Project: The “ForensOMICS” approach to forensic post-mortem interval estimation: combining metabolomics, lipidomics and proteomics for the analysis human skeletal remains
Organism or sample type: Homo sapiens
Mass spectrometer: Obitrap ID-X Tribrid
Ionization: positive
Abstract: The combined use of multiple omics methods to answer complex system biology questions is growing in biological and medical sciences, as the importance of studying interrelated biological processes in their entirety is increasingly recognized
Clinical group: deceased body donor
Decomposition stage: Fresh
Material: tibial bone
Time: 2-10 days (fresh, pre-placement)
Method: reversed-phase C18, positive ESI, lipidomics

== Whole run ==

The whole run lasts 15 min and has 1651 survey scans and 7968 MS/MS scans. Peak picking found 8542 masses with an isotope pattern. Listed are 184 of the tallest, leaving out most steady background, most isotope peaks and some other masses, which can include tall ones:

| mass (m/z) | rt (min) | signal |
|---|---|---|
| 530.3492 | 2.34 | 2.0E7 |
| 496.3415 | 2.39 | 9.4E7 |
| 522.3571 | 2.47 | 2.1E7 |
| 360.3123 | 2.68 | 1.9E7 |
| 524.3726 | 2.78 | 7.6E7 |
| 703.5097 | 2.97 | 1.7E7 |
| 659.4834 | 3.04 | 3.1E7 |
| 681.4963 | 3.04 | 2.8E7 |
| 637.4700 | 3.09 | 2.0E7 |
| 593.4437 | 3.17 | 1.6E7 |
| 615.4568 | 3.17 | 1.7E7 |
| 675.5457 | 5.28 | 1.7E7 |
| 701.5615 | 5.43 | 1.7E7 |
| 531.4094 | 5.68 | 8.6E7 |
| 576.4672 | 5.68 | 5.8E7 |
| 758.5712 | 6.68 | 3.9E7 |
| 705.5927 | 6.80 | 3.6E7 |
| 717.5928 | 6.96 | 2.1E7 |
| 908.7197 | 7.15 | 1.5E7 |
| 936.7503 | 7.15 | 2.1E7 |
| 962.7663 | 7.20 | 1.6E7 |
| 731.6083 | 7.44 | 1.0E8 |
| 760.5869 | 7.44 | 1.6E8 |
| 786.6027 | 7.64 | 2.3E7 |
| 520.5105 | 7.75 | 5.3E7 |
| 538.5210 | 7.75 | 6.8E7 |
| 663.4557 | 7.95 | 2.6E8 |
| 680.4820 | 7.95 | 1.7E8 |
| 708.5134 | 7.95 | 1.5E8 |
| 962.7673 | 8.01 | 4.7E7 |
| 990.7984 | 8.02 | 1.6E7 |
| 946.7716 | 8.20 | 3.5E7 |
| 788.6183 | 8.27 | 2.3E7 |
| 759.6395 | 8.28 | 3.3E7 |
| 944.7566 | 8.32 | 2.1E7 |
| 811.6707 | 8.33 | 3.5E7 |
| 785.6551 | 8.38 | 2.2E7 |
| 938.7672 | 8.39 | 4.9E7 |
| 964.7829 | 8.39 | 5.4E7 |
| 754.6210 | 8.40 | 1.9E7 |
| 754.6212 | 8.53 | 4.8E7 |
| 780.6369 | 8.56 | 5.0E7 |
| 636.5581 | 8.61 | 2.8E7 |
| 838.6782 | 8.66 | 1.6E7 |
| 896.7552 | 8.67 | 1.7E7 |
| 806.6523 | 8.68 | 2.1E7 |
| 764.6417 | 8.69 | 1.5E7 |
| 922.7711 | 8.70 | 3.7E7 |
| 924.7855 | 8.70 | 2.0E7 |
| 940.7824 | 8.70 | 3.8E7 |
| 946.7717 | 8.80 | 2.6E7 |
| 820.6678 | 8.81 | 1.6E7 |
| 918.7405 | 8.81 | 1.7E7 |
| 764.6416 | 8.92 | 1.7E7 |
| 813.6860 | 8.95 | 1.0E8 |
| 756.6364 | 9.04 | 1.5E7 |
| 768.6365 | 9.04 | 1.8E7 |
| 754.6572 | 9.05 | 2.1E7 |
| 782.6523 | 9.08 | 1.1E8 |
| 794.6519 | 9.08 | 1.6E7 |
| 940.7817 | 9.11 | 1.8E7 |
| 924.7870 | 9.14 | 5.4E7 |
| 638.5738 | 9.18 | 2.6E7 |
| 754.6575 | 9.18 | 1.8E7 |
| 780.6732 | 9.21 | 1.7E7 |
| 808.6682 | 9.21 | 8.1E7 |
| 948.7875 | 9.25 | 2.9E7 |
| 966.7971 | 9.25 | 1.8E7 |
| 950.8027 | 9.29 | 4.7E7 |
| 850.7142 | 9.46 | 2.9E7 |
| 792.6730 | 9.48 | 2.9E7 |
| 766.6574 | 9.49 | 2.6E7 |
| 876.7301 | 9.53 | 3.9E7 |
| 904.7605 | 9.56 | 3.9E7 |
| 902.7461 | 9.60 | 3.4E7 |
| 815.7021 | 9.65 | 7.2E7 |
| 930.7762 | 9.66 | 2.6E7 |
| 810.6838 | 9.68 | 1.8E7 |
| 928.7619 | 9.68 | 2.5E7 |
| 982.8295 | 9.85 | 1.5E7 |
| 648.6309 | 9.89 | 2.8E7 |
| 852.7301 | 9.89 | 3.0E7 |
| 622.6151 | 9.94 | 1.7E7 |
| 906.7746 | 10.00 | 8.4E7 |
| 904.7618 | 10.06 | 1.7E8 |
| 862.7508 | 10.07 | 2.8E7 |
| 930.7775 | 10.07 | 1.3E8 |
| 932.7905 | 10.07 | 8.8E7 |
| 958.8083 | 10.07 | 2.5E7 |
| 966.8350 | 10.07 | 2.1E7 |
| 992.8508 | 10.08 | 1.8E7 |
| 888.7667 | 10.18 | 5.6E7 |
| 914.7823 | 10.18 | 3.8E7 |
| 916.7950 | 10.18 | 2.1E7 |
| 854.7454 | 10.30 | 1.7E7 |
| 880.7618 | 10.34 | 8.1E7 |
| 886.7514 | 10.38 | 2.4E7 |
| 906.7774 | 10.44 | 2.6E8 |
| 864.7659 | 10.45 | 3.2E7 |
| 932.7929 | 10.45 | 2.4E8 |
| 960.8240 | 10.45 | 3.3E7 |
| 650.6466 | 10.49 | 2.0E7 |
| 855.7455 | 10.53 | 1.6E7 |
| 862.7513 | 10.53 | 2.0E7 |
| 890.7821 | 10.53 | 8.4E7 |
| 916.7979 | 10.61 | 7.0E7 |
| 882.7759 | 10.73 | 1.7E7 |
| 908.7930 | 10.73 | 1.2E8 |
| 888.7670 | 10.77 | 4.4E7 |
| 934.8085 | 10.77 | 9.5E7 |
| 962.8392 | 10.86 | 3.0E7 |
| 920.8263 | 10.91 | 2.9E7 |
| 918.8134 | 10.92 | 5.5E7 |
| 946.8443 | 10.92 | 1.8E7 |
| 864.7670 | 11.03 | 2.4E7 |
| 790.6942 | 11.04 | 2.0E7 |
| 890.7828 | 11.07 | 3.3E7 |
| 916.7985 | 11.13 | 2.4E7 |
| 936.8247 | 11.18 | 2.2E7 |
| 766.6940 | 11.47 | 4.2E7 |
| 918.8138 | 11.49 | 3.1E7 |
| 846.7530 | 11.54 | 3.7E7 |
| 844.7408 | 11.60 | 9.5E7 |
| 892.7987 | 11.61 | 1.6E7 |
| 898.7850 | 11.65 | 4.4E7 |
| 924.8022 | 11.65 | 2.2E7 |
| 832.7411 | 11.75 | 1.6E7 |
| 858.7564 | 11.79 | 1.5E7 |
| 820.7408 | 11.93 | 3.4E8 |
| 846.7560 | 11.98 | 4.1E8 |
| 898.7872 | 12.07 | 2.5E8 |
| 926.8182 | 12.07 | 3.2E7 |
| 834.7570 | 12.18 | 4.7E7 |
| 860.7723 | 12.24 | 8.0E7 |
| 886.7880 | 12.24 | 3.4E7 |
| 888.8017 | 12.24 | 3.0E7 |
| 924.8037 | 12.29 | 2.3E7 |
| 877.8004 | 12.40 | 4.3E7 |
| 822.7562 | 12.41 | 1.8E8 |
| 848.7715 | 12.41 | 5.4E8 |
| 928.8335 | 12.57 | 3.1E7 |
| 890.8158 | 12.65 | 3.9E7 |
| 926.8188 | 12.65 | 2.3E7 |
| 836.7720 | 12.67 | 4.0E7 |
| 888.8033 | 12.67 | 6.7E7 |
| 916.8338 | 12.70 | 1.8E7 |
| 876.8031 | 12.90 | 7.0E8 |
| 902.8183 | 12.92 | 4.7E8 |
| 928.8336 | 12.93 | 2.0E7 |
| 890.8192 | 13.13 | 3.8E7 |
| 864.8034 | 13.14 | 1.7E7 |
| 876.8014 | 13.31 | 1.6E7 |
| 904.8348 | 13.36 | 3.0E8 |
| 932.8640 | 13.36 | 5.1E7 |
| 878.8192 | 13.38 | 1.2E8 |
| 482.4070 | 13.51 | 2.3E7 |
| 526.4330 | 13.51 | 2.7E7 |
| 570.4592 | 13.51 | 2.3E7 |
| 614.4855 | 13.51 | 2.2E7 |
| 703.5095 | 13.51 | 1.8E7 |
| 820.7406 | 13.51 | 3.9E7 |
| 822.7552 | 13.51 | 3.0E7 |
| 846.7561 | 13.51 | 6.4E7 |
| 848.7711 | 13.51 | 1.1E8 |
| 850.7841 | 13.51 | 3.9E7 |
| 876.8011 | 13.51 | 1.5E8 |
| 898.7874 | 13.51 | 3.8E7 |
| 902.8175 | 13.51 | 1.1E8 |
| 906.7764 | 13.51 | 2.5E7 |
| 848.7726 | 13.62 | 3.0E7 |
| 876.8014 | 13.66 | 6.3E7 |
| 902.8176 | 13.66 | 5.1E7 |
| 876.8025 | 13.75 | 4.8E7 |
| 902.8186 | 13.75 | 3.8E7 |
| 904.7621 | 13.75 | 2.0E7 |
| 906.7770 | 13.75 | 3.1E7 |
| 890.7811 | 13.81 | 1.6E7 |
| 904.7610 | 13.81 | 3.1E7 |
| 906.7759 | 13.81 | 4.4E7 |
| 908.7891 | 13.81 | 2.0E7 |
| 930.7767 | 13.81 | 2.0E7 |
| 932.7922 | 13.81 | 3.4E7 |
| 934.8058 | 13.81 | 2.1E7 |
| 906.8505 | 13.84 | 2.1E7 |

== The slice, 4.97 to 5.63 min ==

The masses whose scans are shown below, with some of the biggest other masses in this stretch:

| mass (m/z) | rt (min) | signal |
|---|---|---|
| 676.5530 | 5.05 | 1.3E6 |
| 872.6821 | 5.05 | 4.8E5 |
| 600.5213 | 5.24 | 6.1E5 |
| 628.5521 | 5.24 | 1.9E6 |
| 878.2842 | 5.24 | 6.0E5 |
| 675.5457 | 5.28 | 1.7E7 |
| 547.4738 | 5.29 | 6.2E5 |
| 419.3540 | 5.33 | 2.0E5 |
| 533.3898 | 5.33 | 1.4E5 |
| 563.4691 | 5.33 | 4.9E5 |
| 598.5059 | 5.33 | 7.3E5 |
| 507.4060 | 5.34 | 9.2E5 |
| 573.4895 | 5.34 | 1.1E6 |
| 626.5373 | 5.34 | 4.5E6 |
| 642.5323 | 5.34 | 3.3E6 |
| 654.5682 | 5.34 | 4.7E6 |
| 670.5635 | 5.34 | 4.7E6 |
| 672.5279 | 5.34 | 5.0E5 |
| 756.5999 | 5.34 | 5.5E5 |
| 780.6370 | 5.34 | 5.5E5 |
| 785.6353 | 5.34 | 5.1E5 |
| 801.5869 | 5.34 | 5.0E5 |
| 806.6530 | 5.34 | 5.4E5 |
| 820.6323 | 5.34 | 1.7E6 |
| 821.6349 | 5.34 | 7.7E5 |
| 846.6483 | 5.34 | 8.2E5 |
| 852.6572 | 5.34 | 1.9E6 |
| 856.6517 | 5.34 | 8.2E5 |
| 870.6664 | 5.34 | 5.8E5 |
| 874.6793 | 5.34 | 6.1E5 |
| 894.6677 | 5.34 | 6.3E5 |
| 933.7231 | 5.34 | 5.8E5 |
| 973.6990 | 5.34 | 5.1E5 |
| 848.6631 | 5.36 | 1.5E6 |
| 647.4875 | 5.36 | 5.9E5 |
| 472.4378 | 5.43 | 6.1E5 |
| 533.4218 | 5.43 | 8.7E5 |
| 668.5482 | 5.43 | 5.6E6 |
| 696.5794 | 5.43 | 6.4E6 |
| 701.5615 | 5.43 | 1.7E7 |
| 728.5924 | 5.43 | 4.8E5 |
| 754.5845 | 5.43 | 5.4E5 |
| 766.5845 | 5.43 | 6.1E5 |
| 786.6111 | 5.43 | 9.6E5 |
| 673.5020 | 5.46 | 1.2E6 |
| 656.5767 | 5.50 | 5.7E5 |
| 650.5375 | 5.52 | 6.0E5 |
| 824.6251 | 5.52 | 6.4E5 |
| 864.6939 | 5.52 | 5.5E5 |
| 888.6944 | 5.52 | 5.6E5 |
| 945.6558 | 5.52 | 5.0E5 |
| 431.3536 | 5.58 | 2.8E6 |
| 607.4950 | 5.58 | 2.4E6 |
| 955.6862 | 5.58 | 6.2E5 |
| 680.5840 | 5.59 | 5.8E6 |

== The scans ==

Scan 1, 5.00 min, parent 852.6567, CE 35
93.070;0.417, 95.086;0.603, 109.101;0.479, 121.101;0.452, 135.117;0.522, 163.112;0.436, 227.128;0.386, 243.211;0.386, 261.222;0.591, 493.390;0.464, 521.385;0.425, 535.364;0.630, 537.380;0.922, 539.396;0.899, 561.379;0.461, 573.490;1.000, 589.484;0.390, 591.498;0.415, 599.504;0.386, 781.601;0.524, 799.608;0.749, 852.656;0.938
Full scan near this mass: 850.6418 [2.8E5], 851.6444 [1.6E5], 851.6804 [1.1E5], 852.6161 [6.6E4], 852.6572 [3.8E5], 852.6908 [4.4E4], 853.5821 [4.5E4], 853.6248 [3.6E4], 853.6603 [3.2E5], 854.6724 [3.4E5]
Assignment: Reads as siloxane background ion. A better scan would help confirm this.

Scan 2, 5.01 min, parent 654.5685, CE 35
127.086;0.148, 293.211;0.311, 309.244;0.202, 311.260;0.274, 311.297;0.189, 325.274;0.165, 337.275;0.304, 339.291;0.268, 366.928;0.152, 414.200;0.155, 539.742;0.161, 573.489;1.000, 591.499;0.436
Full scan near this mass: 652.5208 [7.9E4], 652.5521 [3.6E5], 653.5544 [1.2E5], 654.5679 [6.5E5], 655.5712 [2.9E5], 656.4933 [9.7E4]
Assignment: Ion formula probably C39H76NO6+.
Annotated peaks: 293.211 C18H29O3+; 309.244 C19H33O3+; 311.260 C22H33N+•; 325.274 C20H37O3+; 337.275 C21H37O3+; 339.291 C21H39O3+; 573.489 C37H65O4+; 591.499 C37H67O5+

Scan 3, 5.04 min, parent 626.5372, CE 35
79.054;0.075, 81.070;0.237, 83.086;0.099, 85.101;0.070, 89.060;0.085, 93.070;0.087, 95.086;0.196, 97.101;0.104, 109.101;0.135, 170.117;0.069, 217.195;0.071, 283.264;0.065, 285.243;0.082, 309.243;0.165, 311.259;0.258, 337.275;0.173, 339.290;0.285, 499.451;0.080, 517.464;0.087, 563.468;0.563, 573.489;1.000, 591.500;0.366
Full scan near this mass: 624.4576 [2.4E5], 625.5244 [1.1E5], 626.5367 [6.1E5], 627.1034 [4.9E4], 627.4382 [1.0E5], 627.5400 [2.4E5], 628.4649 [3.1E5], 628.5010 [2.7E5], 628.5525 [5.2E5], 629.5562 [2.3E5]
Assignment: The ion is C37H72NO6+.
Annotated peaks: 79.054 C6H7+; 81.070 C6H9+; 83.086 C6H11+; 85.101 C6H13+; 93.070 C7H9+; 95.086 C7H11+; 97.101 C7H13+; 109.101 C8H13+; 170.117 C9H16NO2+; 217.195 C16H25+; 283.264 C18H35O2+; 285.243 C17H33O3+; 309.243 C19H33O3+; 311.259 C19H35O3+; 337.275 C21H37O3+; 339.290 C21H39O3+; 499.451 C34H59O2+; 517.464 C34H61O3+; 563.468 C35H63O5+; 573.489 C37H65O4+ (loss of 2 H2O + NH3); 591.500 C37H67O5+ (loss of H2O + NH3)

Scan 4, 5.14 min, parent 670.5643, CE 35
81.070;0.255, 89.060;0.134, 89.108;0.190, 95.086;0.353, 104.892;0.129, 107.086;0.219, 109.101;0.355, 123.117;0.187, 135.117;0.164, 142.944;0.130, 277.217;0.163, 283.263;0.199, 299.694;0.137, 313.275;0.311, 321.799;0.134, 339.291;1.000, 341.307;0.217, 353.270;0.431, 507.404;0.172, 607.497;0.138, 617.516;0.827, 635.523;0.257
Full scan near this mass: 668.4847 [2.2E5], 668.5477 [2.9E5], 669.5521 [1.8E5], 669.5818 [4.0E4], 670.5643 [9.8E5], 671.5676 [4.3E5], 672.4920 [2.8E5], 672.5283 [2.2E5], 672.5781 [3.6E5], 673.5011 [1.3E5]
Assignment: The ion is C39H76NO7+.
Annotated peaks: 81.070 C6H9+; 95.086 C7H11+; 107.086 C8H11+; 109.101 C8H13+; 123.117 C9H15+; 277.217 C18H29O2+; 283.263 C18H35O2+; 313.275 C19H37O3+; 339.291 C21H39O3+; 341.307 C24H39N+•; 353.270 C21H37O4+; 617.516 C39H69O5+ (loss of 2 H2O + NH3); 635.523 C39H71O6+ (loss of H2O + NH3)

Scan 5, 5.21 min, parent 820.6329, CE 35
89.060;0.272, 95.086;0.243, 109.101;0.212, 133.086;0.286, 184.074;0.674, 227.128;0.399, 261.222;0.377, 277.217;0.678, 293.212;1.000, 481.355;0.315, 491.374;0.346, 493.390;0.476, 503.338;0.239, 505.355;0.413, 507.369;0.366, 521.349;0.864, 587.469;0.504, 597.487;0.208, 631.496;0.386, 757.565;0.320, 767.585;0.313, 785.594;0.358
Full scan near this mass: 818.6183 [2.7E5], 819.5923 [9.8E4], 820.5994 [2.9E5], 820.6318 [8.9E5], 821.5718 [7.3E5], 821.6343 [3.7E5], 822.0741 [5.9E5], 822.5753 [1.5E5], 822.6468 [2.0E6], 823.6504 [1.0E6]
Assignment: Precursor loses H2O + NH3 to 785.594. By mass alone: 133.086 C6H13O3+, 109.101 C8H13+, 95.086 C7H11+, 89.060 C4H9O2+. Commonly read as 133.086 (polyethylene glycol unit), 89.060 (polyethylene glycol unit), though other structures fit. No formula scored well. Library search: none.

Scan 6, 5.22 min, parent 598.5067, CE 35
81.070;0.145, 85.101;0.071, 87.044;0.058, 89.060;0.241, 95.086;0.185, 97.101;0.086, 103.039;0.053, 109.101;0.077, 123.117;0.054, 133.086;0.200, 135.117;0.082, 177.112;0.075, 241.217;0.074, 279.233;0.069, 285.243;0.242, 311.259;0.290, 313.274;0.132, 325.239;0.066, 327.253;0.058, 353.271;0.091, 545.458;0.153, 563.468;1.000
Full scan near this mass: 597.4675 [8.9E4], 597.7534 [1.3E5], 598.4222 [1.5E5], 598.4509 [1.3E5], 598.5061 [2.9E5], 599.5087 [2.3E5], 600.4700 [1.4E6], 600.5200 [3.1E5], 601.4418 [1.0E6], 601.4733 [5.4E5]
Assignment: Ion formula probably C35H68NO6+.
Annotated peaks: 81.070 C6H9+; 85.101 C6H13+; 87.044 C4H7O2+; 95.086 C7H11+; 97.101 C7H13+; 103.039 C4H7O3+; 109.101 C8H13+; 123.117 C9H15+; 241.217 C15H29O2+; 279.233 C18H31O2+; 285.243 C17H33O3+; 311.259 C19H35O3+; 313.274 C19H37O3+; 325.239 C19H33O4+; 327.253 C19H35O4+; 545.458 C35H61O4+ (loss of 2 H2O + NH3); 563.468 C35H63O5+ (loss of H2O + NH3)

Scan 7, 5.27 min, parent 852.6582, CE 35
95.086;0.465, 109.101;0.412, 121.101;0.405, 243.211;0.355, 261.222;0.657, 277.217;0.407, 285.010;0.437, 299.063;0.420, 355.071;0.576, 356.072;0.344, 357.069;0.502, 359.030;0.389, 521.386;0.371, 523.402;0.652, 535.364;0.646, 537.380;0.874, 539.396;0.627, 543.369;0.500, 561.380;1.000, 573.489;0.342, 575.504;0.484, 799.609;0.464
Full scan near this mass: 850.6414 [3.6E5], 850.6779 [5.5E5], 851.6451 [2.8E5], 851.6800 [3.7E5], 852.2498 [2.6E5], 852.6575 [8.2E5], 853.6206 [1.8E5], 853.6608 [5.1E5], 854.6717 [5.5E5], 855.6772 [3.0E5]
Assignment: Ion formula probably C49H90NO10+.
Annotated peaks: 95.086 C7H11+; 109.101 C8H13+; 243.211 C18H27+; 261.222 C18H29O+; 277.217 C18H29O2+; 299.063 C12H13NO8+•; 521.386 C31H53O6+; 523.402 C31H55O6+; 535.364 C31H51O7+; 537.380 C31H53O7+; 539.396 C31H55O7+; 573.489 C37H65O4+; 575.504 C37H67O4+; 799.609 C49H83O8+ (loss of 2 H2O + NH3)

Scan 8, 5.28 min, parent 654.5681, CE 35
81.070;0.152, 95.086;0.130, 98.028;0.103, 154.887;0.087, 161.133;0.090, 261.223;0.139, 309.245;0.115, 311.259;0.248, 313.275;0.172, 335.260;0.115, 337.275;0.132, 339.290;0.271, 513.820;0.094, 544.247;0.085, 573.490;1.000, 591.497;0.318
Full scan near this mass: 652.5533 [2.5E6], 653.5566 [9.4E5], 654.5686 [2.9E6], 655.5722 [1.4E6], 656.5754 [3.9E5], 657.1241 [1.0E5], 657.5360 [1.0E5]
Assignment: The ion is C39H76NO6+. Likely class: Glycerolipids.
Annotated peaks: 81.070 C6H9+; 95.086 C7H11+; 161.133 C12H17+; 261.223 C18H29O+; 309.245 C22H31N+•; 311.259 C19H35O3+; 313.275 C19H37O3+; 335.260 C21H35O3+; 337.275 C21H37O3+; 339.290 C21H39O3+; 573.490 C37H65O4+; 591.497 C37H67O5+

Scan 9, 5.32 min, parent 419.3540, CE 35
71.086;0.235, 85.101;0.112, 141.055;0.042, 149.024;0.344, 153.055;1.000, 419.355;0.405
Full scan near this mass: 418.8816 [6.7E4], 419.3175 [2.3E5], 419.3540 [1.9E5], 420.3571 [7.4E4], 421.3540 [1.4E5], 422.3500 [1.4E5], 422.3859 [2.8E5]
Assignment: By mass alone: 153.055 C8H9O3+, 85.101 C6H13+, 71.086 C5H11+. No formula scored well. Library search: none. The spectrum may be mixed.

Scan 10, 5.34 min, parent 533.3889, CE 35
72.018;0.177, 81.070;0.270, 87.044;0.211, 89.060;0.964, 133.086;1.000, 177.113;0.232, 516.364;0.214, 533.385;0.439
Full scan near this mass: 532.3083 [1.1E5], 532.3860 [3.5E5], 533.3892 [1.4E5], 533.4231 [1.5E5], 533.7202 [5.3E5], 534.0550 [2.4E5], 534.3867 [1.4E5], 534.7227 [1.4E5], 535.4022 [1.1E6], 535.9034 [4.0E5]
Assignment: By mass alone: 133.086 C6H13O3+, 89.060 C4H9O2+, 87.044 C4H7O2+, 81.070 C6H9+. Commonly read as 133.086 (polyethylene glycol unit), 89.060 (polyethylene glycol unit), though other structures fit. No formula scored well. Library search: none. The spectrum may be mixed.

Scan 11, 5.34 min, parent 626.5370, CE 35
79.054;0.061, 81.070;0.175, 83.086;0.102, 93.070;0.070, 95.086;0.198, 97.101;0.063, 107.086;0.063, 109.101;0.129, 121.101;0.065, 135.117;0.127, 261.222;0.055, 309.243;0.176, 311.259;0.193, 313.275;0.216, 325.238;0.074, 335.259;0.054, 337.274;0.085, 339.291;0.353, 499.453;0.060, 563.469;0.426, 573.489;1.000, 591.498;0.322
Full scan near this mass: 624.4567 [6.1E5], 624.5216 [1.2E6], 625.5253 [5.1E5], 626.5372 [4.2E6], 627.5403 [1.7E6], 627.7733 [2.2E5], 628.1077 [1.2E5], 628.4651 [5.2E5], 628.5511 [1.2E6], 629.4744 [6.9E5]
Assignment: Ion C37H72NO6+, likely [M+NH4]+ of C37H68O6; structure open.
Annotated peaks: 79.054 C6H7+; 81.070 C6H9+; 83.086 C6H11+; 93.070 C7H9+; 95.086 C7H11+; 97.101 C7H13+; 107.086 C8H11+; 109.101 C8H13+; 261.222 C18H29O+; 309.243 C19H33O3+; 311.259 C19H35O3+; 313.275 C19H37O3+; 325.238 C19H33O4+; 335.259 C21H35O3+; 337.274 C21H37O3+; 339.291 C21H39O3+; 499.453 C34H59O2+; 563.469 C35H63O5+; 573.489 C37H65O4+ (loss of 2 H2O + NH3); 591.498 C37H67O5+ (loss of H2O + NH3)

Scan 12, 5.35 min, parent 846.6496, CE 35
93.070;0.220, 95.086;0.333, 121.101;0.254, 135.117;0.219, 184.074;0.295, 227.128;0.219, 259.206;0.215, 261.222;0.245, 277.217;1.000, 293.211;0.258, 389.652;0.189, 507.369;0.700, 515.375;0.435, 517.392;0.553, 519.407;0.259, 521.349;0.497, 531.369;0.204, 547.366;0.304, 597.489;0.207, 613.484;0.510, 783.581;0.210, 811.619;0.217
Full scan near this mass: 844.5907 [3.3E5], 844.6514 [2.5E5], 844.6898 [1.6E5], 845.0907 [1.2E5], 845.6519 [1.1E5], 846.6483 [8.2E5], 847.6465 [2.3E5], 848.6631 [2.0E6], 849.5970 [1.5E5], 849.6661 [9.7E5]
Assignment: By mass alone: 95.086 C7H11+, 93.070 C7H9+. No formula scored well. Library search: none.

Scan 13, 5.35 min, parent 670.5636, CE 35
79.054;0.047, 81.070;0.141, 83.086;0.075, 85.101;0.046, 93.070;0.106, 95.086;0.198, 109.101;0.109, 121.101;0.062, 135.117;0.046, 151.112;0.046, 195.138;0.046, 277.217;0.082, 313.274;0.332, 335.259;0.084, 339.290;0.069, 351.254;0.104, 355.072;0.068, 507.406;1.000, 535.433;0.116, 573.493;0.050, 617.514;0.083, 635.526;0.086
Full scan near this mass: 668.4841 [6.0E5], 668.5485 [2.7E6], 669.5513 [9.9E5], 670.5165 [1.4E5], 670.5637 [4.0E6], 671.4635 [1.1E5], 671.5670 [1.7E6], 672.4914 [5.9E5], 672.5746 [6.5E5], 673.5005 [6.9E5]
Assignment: Ion formula probably C39H76NO7+. Much of the strong signal is not assigned to this ion.

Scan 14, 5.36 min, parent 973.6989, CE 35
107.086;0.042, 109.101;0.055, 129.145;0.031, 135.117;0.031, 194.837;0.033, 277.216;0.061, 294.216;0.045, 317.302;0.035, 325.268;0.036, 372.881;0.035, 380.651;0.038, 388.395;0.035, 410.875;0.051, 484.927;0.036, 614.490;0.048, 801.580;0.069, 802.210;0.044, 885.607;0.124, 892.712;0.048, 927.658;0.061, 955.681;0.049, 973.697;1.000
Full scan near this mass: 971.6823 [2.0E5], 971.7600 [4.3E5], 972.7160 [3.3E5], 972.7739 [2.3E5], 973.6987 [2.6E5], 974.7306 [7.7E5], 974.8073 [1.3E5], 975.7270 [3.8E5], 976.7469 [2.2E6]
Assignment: Precursor loses C2H6O to 927.658. By mass alone: 109.101 C8H13+, 107.086 C8H11+. No formula scored well. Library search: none.

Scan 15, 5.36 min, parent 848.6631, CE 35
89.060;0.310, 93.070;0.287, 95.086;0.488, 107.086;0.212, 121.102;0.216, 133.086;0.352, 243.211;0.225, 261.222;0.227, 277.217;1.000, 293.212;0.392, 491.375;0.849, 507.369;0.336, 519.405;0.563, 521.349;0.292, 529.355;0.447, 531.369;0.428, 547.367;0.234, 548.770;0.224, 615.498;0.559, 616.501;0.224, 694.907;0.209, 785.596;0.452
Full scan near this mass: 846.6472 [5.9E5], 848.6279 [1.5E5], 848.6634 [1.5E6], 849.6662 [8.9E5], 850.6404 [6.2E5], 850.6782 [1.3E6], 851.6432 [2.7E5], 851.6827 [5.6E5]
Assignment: By mass alone: 133.086 C6H13O3+, 107.086 C8H11+, 95.086 C7H11+, 93.070 C7H9+, 89.060 C4H9O2+. Commonly read as 133.086 (polyethylene glycol unit), 89.060 (polyethylene glycol unit), though other structures fit. No formula scored well. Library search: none.

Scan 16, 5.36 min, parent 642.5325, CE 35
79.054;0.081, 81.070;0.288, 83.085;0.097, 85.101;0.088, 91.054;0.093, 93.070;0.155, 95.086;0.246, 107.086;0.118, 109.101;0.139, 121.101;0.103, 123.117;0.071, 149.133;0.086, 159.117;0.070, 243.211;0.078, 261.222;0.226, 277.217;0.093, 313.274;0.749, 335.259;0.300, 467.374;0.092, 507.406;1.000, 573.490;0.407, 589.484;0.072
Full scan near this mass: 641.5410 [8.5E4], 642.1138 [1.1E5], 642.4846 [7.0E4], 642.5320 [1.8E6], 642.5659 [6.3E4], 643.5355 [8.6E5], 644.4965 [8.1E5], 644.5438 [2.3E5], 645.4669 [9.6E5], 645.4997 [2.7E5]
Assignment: Ion formula probably C37H72NO7+.
Annotated peaks: 79.054 C6H7+; 81.070 C6H9+; 83.085 C6H11+; 85.101 C6H13+; 91.054 C7H7+; 93.070 C7H9+; 95.086 C7H11+; 107.086 C8H11+; 109.101 C8H13+; 123.117 C9H15+; 149.133 C11H17+; 159.117 C12H15+; 243.211 C18H27+; 261.222 C18H29O+; 277.217 C18H29O2+; 313.274 C19H37O3+; 335.259 C21H35O3+; 467.374 C28H51O5+; 589.484 C37H65O5+ (loss of 2 H2O + NH3)

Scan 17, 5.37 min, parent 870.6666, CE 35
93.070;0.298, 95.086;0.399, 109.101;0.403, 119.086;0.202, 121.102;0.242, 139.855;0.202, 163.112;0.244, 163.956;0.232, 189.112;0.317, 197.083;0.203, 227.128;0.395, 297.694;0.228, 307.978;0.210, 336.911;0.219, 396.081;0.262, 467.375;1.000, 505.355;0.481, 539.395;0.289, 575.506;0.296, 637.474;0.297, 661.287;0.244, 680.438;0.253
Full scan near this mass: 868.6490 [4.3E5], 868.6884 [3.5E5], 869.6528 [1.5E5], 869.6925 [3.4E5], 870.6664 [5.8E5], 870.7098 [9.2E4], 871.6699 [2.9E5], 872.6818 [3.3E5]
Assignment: By mass alone: 163.112 C11H15O+, 119.086 C9H11+, 109.101 C8H13+, 95.086 C7H11+, 93.070 C7H9+. No formula scored well. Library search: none.

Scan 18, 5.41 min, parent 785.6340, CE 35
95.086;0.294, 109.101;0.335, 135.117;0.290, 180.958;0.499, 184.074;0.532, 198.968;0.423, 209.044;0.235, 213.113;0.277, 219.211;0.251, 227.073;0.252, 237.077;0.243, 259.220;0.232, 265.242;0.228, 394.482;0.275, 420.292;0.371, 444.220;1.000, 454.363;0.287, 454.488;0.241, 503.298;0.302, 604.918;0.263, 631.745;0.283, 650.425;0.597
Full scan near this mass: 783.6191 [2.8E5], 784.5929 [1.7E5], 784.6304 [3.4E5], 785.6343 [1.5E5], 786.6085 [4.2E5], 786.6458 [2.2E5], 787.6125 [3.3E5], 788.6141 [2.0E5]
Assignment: By mass alone: 109.101 C8H13+, 95.086 C7H11+. No formula scored well. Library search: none.

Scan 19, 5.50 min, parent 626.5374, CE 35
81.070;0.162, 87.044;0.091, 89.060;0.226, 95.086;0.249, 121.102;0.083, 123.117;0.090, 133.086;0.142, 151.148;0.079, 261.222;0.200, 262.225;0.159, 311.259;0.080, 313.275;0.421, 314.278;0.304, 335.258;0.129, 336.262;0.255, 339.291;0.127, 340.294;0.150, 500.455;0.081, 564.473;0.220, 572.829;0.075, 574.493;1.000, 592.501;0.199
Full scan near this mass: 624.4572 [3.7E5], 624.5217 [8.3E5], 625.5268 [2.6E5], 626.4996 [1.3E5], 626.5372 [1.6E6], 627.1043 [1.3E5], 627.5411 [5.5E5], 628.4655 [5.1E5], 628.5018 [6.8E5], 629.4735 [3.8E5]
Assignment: The ion is C37H72NO6+. A better scan would help confirm this.

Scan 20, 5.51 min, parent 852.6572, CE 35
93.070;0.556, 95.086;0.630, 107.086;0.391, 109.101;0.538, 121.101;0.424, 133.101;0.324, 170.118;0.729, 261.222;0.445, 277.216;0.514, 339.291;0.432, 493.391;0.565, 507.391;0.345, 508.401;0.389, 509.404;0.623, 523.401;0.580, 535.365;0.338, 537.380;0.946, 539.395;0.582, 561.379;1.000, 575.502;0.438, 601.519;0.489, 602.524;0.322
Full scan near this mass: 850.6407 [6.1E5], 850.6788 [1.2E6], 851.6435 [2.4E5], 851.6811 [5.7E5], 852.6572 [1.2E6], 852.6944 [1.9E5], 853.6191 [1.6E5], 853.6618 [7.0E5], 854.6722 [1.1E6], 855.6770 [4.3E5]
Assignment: Ion formula probably C49H90NO10+.
Annotated peaks: 93.070 C7H9+; 95.086 C7H11+; 107.086 C8H11+; 109.101 C8H13+; 133.101 C10H13+; 170.118 C9H16NO2+; 261.222 C18H29O+; 277.216 C18H29O2+; 339.291 C21H39O3+; 493.391 C30H53O5+; 507.391 C27H55O8+; 508.401 C30H54NO5+; 509.404 C27H57O8+; 523.401 C31H55O6+; 535.365 C31H51O7+; 537.380 C31H53O7+; 539.395 C31H55O7+; 575.502 C37H67O4+; 601.519 C39H69O4+

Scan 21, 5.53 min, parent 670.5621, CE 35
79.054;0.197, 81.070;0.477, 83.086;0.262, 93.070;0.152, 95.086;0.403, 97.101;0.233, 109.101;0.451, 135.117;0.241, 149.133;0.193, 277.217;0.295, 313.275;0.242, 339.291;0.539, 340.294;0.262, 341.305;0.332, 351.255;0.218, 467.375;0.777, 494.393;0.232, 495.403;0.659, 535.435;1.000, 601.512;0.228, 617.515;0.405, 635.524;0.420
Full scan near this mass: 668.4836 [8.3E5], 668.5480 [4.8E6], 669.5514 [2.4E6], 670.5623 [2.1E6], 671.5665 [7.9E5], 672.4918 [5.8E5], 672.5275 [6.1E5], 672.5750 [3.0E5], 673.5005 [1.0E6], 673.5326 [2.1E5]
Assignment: Ion formula probably C39H76NO7+. A better scan would help confirm this.
Annotated peaks: 79.054 C6H7+; 81.070 C6H9+; 83.086 C6H11+; 93.070 C7H9+; 95.086 C7H11+; 97.101 C7H13+; 109.101 C8H13+; 149.133 C11H17+; 277.217 C18H29O2+; 313.275 C19H37O3+; 339.291 C21H39O3+; 341.305 C21H41O3+; 351.255 C21H35O4+; 467.375 C28H51O5+; 617.515 C39H69O5+ (loss of 2 H2O + NH3); 635.524 C39H71O6+ (loss of H2O + NH3)

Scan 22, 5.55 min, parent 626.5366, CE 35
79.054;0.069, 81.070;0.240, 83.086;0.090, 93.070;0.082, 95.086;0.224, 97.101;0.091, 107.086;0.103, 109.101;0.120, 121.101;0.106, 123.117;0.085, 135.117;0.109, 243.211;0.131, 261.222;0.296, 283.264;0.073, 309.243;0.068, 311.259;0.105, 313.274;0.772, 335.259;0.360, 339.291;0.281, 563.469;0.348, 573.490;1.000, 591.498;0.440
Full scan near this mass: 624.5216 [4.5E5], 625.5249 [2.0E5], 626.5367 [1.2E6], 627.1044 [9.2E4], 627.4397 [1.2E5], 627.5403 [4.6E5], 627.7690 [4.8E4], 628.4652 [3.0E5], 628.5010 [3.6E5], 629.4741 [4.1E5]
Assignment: Ion C37H72NO6+, likely [M+NH4]+ of C37H68O6; structure open.
Annotated peaks: 79.054 C6H7+; 81.070 C6H9+; 83.086 C6H11+; 93.070 C7H9+; 95.086 C7H11+; 97.101 C7H13+; 107.086 C8H11+; 109.101 C8H13+; 123.117 C9H15+; 243.211 C18H27+; 261.222 C18H29O+; 283.264 C18H35O2+; 309.243 C19H33O3+; 311.259 C19H35O3+; 313.274 C19H37O3+; 335.259 C21H35O3+; 339.291 C21H39O3+; 563.469 C35H63O5+; 573.490 C37H65O4+ (loss of 2 H2O + NH3); 591.498 C37H67O5+ (loss of H2O + NH3)

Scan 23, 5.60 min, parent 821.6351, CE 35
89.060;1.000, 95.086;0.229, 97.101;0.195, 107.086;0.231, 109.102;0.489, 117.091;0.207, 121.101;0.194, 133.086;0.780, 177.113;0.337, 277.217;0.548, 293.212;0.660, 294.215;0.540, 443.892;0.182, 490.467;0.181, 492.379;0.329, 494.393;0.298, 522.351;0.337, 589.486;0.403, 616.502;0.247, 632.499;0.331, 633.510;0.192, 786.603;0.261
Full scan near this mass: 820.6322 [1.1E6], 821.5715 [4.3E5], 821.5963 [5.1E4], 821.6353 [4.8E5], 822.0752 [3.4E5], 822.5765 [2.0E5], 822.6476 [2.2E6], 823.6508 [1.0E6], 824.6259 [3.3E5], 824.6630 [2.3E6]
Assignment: By mass alone: 133.086 C6H13O3+, 117.091 C6H13O2+, 109.102 C8H13+, 107.086 C8H11+, 97.101 C7H13+, 95.086 C7H11+, 89.060 C4H9O2+. Commonly read as 133.086 (polyethylene glycol unit), 89.060 (polyethylene glycol unit), though other structures fit. No formula scored well. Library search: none. The spectrum may be mixed.

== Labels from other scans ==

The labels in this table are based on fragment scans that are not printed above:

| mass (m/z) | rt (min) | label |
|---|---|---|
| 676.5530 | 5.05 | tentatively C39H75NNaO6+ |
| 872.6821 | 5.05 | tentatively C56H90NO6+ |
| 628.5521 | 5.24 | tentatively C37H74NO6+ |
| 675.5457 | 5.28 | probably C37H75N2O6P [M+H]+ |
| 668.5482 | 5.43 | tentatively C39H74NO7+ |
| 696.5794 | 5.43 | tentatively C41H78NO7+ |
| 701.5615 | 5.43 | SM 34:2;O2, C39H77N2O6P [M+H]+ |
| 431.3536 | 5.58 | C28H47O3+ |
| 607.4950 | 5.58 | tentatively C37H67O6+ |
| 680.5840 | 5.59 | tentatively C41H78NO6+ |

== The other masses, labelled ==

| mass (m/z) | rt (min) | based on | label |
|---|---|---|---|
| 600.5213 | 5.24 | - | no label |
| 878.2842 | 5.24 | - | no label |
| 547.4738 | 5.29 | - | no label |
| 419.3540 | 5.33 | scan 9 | no label |
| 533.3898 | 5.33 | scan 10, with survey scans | probably an isotope peak of 532.3869 |
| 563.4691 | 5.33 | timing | probably an in-source fragment of the molecule that gives 626.5373 (C37H68O6) |
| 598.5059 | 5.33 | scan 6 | tentatively C35H68NO6+ |
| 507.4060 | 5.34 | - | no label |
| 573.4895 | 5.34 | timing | probably [M+H-2H2O]+ of the molecule that gives 626.5373 (C37H68O6) |
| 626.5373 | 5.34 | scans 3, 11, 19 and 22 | probably C37H68O6 [M+NH4]+ |
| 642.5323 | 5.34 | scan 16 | tentatively C37H72NO7+ |
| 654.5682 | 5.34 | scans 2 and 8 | tentatively C39H76NO6+ |
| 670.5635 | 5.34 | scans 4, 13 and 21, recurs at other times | C39H76NO7+ (perhaps background, or a peak's tail) |
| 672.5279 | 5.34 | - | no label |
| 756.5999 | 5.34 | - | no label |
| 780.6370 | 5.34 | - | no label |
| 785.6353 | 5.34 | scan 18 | no label |
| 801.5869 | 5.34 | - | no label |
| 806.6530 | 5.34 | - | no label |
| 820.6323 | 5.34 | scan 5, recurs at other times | no label (perhaps background, or a peak's tail) |
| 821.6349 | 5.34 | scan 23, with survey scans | probably an isotope peak of 820.6323 |
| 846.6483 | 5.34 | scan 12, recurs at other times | no label (perhaps background, or a peak's tail) |
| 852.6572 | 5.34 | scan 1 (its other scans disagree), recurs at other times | probably a siloxane background ion (perhaps background, or a peak's tail) |
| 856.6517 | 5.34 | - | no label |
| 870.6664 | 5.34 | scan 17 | no label |
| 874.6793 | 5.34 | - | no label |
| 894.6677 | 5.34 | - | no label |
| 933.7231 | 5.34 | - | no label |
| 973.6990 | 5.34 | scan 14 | no label |
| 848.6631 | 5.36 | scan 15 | no label |
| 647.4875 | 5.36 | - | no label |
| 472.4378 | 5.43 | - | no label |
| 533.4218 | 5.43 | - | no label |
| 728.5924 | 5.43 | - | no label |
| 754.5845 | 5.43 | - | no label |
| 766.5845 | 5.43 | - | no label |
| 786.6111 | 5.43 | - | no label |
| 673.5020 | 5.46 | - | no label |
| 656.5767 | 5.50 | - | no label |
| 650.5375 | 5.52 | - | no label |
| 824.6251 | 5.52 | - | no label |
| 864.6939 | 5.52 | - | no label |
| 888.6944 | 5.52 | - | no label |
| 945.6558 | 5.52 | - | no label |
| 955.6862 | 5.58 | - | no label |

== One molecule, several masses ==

- At 5.34 min, 3 masses probably come from one molecule, C37H68O6: 626.5373 [M+NH4]+, 573.4895 [M+H-2H2O]+ and 563.4691 fragment.